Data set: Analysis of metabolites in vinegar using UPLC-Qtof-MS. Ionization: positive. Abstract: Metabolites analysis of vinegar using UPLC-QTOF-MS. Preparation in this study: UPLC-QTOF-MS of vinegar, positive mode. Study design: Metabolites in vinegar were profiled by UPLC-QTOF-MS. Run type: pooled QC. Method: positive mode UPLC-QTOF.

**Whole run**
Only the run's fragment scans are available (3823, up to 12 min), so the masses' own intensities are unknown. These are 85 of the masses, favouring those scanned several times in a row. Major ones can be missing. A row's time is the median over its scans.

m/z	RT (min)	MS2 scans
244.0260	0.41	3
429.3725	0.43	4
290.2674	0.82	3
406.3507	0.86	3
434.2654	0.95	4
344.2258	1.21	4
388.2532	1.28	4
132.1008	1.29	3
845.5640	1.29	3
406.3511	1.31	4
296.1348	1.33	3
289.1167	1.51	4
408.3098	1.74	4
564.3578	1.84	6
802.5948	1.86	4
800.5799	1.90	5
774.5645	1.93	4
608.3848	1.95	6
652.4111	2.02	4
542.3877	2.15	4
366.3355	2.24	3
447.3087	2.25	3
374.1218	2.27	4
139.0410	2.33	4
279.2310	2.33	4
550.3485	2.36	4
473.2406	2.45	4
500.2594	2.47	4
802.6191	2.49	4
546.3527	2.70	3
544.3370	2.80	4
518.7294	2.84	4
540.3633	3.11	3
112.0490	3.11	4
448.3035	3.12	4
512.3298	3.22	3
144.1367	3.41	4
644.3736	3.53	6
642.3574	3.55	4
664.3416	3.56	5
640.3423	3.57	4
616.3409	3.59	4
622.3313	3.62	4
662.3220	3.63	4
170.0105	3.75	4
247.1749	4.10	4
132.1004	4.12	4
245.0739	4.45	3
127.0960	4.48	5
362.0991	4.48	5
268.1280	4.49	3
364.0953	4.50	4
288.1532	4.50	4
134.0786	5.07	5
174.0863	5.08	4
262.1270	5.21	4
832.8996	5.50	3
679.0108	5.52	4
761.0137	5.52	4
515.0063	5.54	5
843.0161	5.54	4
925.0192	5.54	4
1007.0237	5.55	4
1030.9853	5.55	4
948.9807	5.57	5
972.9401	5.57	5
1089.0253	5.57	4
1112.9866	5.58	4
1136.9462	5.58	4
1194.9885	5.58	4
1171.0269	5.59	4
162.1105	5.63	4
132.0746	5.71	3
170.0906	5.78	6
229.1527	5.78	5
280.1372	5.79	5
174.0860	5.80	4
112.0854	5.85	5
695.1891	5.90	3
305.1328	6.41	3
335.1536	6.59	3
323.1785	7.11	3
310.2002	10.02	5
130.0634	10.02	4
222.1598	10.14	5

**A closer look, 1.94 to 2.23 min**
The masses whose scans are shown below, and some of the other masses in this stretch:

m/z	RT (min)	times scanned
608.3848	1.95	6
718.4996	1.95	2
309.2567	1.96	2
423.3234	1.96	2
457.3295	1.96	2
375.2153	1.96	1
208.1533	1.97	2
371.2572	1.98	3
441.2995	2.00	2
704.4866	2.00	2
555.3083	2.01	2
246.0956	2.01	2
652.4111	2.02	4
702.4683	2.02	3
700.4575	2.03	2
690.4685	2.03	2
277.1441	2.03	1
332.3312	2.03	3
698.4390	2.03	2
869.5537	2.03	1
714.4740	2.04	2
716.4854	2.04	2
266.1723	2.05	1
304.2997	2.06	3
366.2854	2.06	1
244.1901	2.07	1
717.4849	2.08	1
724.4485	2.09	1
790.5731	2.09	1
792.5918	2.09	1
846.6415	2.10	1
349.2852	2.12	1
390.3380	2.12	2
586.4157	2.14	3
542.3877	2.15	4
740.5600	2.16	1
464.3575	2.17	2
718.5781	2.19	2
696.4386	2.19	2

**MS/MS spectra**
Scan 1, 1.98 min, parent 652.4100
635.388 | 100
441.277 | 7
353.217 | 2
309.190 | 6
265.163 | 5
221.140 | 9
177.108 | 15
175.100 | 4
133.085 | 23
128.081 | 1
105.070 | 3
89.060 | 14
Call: Likely HO-PEG14-OH, OCCOCCOCCOCCOCCOCCOCCOCCOCCOCCOCCOCCOCCOCCO (C28H58O15, [M+NH4]+). Class: Organooxygen compounds.
Chance of each structure for C28H58O15 [M+NH4]+:
HO-PEG14-OH, OCCOCCOCCOCCOCCOCCOCCOCCOCCOCCOCCOCCOCCOCCO 80%
none of these 20%
Annotated peaks:
635.388: C28H59O15+ (loss of NH3)
309.190: C14H29O7+
265.163: C12H25O6+
133.085: C6H13O3+
89.060: C4H9O2+

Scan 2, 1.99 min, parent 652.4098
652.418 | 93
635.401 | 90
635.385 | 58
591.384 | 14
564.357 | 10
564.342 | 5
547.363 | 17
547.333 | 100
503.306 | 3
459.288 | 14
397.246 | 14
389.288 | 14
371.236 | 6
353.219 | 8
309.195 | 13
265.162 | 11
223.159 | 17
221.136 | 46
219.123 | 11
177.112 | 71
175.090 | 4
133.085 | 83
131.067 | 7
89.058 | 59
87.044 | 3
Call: Mass differences fit NH3 to 635.385. Fragments with one fitting formula: 89.058 C4H9O2+. Commonly read as 89.058 (polyethylene glycol unit), though other structures fit.

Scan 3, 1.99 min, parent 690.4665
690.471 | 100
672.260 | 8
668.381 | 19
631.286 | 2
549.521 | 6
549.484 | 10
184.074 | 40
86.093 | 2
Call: Probably PS O-30:2, C36H68NO9P, as [M+H]+.
Annotated peaks:
690.471: C36H69NO9P+ (precursor)
549.484: C35H65O4+

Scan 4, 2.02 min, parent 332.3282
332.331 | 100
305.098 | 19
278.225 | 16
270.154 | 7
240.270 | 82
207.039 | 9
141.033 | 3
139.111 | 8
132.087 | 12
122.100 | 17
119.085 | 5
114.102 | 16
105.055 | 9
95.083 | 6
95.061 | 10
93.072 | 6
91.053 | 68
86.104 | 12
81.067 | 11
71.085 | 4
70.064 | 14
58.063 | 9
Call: [M]+ of C23H42N: Benzyl-dimethyl-tetradecylammonium, CCCCCCCCCCCCCC[N+](C)(C)Cc1ccccc1, or an isomer much like it. Class: Benzene and substituted derivatives.
Chance of each structure for C23H42N [M]+:
Benzyl-dimethyl-tetradecylammonium, CCCCCCCCCCCCCC[N+](C)(C)Cc1ccccc1 33%
none of these 67%
Annotated peaks:
332.331: C23H42N+ (precursor)
240.270: C16H34N+ (loss of C7H8)
119.085: C9H11+
95.083: C7H11+
91.053: C7H7+
71.085: C5H11+
70.064: C4H8N+
58.063: C3H8N+

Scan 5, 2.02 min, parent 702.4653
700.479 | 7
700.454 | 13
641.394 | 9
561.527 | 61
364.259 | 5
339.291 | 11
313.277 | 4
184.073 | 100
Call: Likely formula C37H68NO9P ([M+H]+, ion C37H69NO9P+). Class: Glycerophospholipids.

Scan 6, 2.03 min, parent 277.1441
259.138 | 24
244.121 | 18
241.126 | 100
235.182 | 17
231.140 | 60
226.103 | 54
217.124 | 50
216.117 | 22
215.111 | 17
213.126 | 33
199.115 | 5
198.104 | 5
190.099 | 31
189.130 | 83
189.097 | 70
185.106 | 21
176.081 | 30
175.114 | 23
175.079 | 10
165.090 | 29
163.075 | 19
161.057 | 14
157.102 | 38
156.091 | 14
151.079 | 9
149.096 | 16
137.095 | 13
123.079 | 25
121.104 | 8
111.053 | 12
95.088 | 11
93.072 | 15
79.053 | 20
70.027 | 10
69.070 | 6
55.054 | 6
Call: Mass differences fit CH2O2 to 231.140, C2H4O2 to 217.124. Fragments with one fitting formula: 70.027 C3H4NO+, 69.070 C5H9+, 55.054 C4H7+.

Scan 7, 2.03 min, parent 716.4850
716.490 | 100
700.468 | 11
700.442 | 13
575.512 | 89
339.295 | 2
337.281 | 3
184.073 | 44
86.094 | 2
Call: Ranked ion formulas (unconfirmed): C38H71NO9P+, score 0.11.

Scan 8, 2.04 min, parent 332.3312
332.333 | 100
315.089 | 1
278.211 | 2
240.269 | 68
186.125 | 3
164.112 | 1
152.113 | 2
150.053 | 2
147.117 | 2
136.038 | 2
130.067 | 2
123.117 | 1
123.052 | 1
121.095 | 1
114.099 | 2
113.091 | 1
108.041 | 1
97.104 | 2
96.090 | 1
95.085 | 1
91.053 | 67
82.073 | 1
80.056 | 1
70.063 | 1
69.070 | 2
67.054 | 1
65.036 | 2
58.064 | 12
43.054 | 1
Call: [M]+ of C23H42N: Benzyl-dimethyl-tetradecylammonium, CCCCCCCCCCCCCC[N+](C)(C)Cc1ccccc1, or an isomer much like it. Class: Benzene and substituted derivatives.
Annotated peaks:
332.333: C23H42N+ (precursor)
240.269: C16H34N+ (loss of C7H8)
91.053: C7H7+
58.064: C3H8N+

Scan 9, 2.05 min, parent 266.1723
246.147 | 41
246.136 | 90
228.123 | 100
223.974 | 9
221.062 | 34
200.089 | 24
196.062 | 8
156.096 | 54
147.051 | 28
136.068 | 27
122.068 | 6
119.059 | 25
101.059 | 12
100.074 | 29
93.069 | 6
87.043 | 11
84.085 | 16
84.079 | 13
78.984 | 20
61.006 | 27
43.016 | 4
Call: Composition C13H25NNaO3+; not identified further. Another ion of the same compound would help confirm this. Much of the strong signal is not assigned to this ion.

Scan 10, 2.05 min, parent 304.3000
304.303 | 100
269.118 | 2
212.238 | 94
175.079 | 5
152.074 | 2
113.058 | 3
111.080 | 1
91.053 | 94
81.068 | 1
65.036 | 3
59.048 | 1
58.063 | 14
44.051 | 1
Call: Fragments with one fitting formula: 58.063 C3H8N+. Ranked ion formulas (unconfirmed): C21H38N+, score 0.44.

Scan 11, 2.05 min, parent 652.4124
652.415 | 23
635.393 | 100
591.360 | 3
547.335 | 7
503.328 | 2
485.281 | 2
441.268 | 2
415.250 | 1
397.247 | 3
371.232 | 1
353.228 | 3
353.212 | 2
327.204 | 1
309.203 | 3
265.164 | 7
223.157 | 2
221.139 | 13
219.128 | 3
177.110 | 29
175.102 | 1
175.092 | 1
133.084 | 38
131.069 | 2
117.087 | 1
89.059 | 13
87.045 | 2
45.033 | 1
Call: Ion formula probably C28H62NO15+. A better scan would help confirm this.

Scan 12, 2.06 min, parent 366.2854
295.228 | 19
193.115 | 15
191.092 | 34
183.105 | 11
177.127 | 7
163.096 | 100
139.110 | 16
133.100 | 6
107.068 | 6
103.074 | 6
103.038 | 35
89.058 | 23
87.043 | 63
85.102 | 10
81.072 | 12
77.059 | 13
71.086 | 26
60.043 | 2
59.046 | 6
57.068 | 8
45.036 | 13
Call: Fragments with one fitting formula: 89.058 C4H9O2+, 87.043 C4H7O2+, 85.102 C6H13+, 77.059 C3H9O2+, 71.086 C5H11+, 57.068 C4H9+. Commonly read as 89.058 (polyethylene glycol unit), though other structures fit. Ranked ion formulas (unconfirmed): C18H40NO6+, score 0.08.

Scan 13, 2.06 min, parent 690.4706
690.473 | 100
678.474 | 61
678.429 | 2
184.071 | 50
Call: A weak lead: PS O-30:2, C36H68NO9P, [M+H]+. A better scan would help confirm this.
Annotated peaks:
690.473: C36H69NO9P+ (precursor)
184.071: C5H15NO4P+

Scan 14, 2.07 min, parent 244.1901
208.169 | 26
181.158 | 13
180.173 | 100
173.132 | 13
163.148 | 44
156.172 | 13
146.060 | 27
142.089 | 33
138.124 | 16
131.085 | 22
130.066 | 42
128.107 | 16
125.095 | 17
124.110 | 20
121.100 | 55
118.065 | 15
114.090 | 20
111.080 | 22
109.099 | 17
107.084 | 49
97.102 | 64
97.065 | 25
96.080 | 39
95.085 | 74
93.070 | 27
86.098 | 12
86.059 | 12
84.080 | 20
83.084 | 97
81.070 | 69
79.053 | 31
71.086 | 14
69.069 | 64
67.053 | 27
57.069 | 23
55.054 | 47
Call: Level 3: related to the [M+H]+ ion of Brassylic acid, O=C(O)CCCCCCCCCCCC(=O)O, with +HN -O (-0.9840 Da). Formula C13H25NO3, [M+H]+. Likely change: O replaced by NH (such as acid to amide). The scaffold is a hypothesis.
Annotated peaks:
208.169: C13H22NO+ (loss of 2 H2O)
181.158: C12H21O+ (loss of CH5NO2)
180.173: C12H22N+ (loss of CH2O2 + H2O)
173.132: C13H17+
163.148: C12H19+
131.085: C10H11+
128.107: C7H14NO+
125.095: C8H13O+
124.110: C8H14N+
121.100: C9H13+
114.090: C6H12NO+
111.080: C7H11O+
109.099: C8H13+
107.084: C8H11+
97.102: C7H13+
97.065: C6H9O+
96.080: C6H10N+
95.085: C7H11+
93.070: C7H9+
84.080: C5H10N+
83.084: C6H11+
81.070: C6H9+
79.053: C6H7+
71.086: C5H11+
69.069: C5H9+
67.053: C5H7+
57.069: C4H9+
55.054: C4H7+

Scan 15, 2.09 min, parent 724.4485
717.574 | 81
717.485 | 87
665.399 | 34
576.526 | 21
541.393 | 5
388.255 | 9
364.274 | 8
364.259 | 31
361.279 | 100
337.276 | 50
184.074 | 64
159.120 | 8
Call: Appears at about the same time as scan 5, and the two masses fit one molecule, C37H68NO9P, as [M+H]+ there and [M+Na]+ here. Probably PS O-31:3, C37H68NO9P, as [M+Na]+. Another ion of the same compound would help confirm this.

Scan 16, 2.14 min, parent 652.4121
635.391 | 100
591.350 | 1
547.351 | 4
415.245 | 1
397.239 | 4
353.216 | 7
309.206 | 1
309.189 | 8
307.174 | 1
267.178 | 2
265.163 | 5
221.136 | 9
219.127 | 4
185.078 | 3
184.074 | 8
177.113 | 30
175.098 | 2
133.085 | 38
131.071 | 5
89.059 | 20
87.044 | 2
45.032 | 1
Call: Composition C28H62NO15+; not identified further.

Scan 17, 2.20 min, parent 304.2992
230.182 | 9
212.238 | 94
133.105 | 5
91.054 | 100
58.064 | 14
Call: Ranked ion formulas (unconfirmed): C21H38N+, score 0.72. If C21H38N+: fragment formulas: 212.238 C14H30N+, 91.054 C7H7+, 58.064 C3H8N+.

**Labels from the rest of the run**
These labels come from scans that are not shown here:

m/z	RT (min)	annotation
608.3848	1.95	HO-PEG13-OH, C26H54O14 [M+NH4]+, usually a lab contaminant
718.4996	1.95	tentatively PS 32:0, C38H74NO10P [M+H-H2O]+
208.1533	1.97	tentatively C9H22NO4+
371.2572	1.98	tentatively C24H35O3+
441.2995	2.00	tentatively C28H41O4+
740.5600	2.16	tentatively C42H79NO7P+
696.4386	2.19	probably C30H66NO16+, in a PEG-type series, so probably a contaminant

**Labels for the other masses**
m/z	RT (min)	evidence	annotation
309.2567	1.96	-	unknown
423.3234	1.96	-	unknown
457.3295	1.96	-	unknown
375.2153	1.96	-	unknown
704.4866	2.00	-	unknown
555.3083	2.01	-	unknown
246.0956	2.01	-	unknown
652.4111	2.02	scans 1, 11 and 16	likely HO-PEG14-OH, C28H58O15 [M+NH4]+, usually a lab contaminant
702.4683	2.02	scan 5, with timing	probably [M+H]+ of the molecule that gives 724.4485 (likely PS O-31:3)
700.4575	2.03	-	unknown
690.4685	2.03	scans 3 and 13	likely PS O-30:2, C36H68NO9P [M+H]+
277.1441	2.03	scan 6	unknown
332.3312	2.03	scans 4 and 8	Benzyl-dimethyl-tetradecylammonium or an isomer, C23H42N [M]+, usually a lab contaminant
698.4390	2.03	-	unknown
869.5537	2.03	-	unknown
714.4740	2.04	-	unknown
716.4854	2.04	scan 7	unknown
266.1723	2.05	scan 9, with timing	probably [M+Na]+ of the molecule that gives 244.1901 (C13H25NO3)
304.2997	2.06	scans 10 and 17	unknown
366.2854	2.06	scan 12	unknown
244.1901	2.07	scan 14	probably C13H25NO3 [M+H]+
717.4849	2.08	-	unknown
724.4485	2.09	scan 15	likely PS O-31:3, C37H68NO9P [M+Na]+
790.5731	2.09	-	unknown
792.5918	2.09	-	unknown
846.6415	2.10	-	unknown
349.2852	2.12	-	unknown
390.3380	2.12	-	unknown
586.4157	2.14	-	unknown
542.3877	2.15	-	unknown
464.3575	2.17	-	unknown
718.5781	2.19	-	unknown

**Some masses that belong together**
- At 2.07 min, 2 masses probably come from one molecule, C13H25NO3: 244.1901 [M+H]+ and 266.1723 [M+Na]+.
- At 2.09 min, 2 masses probably come from one molecule, likely PS O-31:3 (C37H68NO9P): 724.4485 [M+Na]+ and 702.4683 [M+H]+.